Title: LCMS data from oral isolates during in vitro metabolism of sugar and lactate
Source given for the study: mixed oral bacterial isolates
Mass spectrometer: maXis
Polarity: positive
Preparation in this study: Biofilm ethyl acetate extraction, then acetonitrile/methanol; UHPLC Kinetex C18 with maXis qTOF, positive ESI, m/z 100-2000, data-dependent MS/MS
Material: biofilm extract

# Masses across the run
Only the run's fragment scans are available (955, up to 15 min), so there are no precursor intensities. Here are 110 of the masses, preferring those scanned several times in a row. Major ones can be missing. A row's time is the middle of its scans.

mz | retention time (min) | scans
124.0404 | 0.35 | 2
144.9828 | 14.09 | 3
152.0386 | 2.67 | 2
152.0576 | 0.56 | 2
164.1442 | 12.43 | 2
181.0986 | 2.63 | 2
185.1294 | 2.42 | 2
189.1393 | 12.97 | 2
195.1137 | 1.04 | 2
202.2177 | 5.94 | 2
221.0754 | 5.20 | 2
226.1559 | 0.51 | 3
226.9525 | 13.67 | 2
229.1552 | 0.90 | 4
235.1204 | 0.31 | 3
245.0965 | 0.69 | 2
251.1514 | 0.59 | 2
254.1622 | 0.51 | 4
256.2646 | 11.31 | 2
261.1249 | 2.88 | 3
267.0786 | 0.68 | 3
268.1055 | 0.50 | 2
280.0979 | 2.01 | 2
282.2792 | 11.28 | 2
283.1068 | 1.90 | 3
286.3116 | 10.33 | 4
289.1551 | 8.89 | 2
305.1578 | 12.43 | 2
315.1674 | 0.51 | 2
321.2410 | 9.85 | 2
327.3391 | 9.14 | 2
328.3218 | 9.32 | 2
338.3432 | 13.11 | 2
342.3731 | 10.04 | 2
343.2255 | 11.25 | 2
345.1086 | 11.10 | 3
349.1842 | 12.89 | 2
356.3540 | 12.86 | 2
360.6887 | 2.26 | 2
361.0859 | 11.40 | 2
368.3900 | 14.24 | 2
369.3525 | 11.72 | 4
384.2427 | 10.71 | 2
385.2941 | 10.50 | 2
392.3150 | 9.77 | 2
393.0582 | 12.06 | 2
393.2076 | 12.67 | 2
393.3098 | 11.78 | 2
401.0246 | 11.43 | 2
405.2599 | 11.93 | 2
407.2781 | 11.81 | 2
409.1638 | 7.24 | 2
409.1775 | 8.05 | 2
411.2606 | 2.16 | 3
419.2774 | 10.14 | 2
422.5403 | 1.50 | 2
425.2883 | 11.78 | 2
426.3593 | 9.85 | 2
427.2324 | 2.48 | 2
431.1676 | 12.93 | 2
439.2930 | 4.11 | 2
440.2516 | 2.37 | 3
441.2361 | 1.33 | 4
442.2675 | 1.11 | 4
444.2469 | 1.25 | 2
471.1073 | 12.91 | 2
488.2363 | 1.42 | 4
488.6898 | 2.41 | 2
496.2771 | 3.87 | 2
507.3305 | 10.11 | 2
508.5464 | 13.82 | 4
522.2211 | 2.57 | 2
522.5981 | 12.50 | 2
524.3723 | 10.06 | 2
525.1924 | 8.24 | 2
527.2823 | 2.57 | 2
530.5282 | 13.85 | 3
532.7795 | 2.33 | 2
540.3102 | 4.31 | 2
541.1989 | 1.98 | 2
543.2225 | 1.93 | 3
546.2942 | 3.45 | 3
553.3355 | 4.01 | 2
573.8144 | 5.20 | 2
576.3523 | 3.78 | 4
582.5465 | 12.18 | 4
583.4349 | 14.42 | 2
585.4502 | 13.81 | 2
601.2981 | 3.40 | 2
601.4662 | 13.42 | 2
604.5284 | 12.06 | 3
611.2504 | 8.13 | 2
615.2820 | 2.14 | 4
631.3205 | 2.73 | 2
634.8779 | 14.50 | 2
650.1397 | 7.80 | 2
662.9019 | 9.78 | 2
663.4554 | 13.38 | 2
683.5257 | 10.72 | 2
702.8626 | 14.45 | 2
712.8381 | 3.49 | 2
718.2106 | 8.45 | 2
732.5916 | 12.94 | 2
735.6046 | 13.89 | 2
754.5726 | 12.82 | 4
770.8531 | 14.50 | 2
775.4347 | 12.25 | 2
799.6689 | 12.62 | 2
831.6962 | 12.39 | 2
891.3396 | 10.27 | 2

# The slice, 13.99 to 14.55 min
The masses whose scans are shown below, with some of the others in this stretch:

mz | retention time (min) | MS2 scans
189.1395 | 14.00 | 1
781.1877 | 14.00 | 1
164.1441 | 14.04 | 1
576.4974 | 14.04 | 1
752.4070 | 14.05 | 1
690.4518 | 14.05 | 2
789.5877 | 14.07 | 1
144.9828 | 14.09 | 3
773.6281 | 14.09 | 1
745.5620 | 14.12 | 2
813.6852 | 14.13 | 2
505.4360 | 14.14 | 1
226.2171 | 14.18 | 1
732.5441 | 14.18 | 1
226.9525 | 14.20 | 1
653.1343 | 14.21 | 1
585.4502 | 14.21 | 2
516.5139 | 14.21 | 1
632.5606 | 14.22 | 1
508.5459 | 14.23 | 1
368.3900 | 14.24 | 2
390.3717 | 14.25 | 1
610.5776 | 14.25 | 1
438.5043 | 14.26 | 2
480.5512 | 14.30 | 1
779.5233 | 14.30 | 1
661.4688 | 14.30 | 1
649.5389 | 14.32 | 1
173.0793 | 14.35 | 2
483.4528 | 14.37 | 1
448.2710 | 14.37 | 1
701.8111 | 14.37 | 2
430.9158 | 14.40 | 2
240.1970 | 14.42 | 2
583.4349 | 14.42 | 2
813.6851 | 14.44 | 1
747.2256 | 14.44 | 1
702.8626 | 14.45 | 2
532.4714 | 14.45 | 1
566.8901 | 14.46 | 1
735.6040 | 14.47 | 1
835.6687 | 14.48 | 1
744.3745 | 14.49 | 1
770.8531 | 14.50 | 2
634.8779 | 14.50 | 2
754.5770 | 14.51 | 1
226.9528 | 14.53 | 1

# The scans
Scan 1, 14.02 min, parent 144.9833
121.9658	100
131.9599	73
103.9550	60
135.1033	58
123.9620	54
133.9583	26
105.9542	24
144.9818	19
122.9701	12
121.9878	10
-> Likely inorganic or metal-containing ion.

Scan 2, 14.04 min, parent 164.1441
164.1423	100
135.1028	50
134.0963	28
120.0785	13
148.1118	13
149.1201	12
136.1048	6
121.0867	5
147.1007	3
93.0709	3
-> Likely formula C11H17N ([M+H]+, ion C11H18N+).
Peak formulas, by exact mass:
93.0709 C7H9+ (loss of C4H9N)
134.0963 C9H12N+ (loss of C2H6)
148.1118 C10H14N+ (loss of CH4)
164.1423 C11H18N+ precursor

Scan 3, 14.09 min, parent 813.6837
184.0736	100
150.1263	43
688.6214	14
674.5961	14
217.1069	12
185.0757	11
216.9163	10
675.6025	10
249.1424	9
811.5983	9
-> Best ion formula, uncertain: C47H94N2O6P+.
Peak formulas, by exact mass:
150.1263 C10H16N+

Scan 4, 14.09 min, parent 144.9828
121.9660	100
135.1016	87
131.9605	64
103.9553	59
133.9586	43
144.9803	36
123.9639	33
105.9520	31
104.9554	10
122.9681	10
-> Likely inorganic or metal-containing ion.

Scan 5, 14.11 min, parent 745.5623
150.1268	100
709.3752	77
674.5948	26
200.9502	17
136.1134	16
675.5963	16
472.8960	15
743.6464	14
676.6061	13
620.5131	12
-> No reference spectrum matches. No confident formula. Fragments with one fitting formula: 136.1134 C9H14N+.

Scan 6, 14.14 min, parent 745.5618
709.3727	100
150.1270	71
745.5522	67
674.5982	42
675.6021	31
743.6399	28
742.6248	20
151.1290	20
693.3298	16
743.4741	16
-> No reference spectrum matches. No confident formula.

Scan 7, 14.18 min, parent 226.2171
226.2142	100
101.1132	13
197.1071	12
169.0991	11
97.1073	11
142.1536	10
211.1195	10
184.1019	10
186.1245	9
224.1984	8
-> Best ion formula, uncertain: C14H28NO+. This scan alone may not settle the call.

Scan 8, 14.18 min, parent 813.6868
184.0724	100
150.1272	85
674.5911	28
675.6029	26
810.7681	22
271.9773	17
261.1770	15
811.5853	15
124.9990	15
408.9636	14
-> SM 42:2;O2, C47H93N2O6P, [M+H]+; sphingomyelin by its class-specific fragments.
Peak formulas, by exact mass:
150.1272 C10H16N+
184.0724 C5H15NO4P+

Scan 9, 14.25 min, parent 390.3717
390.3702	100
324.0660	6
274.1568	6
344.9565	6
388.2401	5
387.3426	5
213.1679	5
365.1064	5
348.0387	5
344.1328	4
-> Best ion formula, uncertain: C24H49NNaO+. This ion alone may not settle the call.

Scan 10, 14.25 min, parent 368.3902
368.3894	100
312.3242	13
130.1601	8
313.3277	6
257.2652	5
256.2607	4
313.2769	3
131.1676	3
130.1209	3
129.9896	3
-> Best ion formula, uncertain: C24H50NO+.

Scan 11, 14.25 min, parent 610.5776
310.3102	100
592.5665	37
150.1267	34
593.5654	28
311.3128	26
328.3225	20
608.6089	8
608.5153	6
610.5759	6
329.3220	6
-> Likely formula C38H75NO4 ([M+H]+, ion C38H76NO4+).
Peak formulas, by exact mass:
150.1267 C10H16N+
310.3102 C20H40NO+
328.3225 C20H42NO2+
329.3220 C24H41+
592.5665 C38H74NO3+ (loss of H2O)
610.5759 C38H76NO4+ precursor

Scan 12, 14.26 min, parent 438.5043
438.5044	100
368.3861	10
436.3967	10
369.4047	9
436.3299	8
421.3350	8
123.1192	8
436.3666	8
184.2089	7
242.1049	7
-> Best ion formula, uncertain: C30H64N+. This scan alone may not settle the call.

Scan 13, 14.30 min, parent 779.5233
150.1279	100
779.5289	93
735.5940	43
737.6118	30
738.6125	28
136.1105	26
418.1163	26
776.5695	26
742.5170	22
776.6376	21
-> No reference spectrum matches. No confident formula. Fragments with one fitting formula: 150.1279 C10H16N+.

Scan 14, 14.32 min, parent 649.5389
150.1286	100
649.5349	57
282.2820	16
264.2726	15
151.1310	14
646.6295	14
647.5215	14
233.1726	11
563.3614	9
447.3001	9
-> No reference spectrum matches. No confident formula. Fragments with one fitting formula: 150.1286 C10H16N+.

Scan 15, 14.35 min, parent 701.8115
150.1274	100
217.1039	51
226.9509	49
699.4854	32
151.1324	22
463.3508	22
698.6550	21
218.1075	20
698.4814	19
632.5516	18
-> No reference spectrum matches. No confident formula.

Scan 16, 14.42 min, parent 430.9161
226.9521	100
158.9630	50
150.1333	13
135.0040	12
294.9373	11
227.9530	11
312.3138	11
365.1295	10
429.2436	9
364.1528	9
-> Likely salt cluster ion. This scan alone may not settle the call.

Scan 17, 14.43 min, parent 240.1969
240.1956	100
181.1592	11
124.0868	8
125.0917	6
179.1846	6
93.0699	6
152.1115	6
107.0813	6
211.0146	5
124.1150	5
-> Best ion formula, uncertain: C14H26NO2+. This scan alone may not settle the call.

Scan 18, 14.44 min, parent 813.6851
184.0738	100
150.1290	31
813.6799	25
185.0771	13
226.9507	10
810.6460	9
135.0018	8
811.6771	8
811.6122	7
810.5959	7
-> Lipid: SM 42:2;O2 (C47H93N2O6P, [M+H]+).
Peak formulas, by exact mass:
150.1290 C10H16N+
813.6799 C47H94N2O6P+ precursor

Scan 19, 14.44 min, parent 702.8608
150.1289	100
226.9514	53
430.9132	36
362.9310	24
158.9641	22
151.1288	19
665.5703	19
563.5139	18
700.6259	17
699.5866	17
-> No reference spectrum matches. No confident formula. Fragments with one fitting formula: 150.1289 C10H16N+.

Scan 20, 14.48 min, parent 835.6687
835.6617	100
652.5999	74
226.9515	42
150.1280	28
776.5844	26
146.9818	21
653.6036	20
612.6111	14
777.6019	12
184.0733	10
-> Best ion formula, uncertain: C47H93N2NaO6P+.
Peak formulas, by exact mass:
146.9818 C2H5NaO4P+
150.1280 C10H16N+
776.5844 C44H84NNaO6P+ (loss of C3H9N)
835.6617 C47H93N2NaO6P+ precursor

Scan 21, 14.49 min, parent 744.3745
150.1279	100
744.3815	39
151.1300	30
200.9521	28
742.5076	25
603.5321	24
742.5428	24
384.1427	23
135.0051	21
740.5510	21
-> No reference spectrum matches. No confident formula. Fragments with one fitting formula: 150.1279 C10H16N+.

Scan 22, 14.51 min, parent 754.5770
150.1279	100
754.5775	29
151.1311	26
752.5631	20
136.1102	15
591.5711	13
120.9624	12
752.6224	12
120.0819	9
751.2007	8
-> Best ion formula, uncertain: C43H81NO7P+.
Peak formulas, by exact mass:
120.0819 C8H10N+
136.1102 C9H14N+
150.1279 C10H16N+
591.5711 C39H75O3+ (loss of C4H6NO4P)
754.5775 C43H81NO7P+ precursor

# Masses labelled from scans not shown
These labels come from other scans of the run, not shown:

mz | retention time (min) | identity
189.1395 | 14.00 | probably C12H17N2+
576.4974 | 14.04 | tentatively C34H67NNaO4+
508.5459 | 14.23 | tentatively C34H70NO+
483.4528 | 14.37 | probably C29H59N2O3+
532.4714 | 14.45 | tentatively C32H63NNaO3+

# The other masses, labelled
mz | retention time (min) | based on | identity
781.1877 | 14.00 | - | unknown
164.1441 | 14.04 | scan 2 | probably C11H17N [M+H]+
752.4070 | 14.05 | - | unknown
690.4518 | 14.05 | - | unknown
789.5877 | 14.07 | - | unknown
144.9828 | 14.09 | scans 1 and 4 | probably an inorganic or metal-containing ion
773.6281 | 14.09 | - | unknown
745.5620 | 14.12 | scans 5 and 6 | unknown
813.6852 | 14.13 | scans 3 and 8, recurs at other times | SM 42:2;O2, C47H93N2O6P [M+H]+ (perhaps background, or a peak's tail)
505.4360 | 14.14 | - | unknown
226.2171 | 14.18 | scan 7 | tentatively C14H28NO+
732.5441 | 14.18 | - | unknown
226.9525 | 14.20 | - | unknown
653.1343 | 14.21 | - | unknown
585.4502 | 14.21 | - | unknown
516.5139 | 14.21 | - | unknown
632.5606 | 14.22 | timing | probably [M+Na]+ of the molecule that gives 610.5776 (C38H75NO4)
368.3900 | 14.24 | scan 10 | tentatively C24H50NO+
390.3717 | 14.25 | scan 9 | tentatively C24H49NNaO+
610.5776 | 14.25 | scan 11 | probably C38H75NO4 [M+H]+
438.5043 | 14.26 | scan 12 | tentatively C30H64N+
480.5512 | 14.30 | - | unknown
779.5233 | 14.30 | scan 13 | unknown
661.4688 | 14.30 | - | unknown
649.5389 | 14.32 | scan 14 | unknown
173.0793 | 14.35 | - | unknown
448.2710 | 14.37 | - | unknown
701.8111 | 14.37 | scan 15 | unknown
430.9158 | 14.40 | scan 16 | probably a salt cluster ion
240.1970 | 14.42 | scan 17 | tentatively C14H26NO2+
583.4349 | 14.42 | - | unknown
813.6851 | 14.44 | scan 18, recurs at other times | SM 42:2;O2, C47H93N2O6P [M+H]+ (perhaps background, or a peak's tail)
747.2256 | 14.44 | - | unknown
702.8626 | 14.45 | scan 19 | unknown
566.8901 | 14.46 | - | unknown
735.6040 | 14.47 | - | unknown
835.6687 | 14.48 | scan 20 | tentatively C47H93N2NaO6P+
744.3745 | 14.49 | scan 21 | unknown
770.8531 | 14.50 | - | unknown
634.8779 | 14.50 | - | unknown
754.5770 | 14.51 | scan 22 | tentatively C43H81NO7P+
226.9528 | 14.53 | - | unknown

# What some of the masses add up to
- At 14.25 min, 2 masses probably come from one molecule, C38H75NO4: 610.5776 [M+H]+ and 632.5606 [M+Na]+.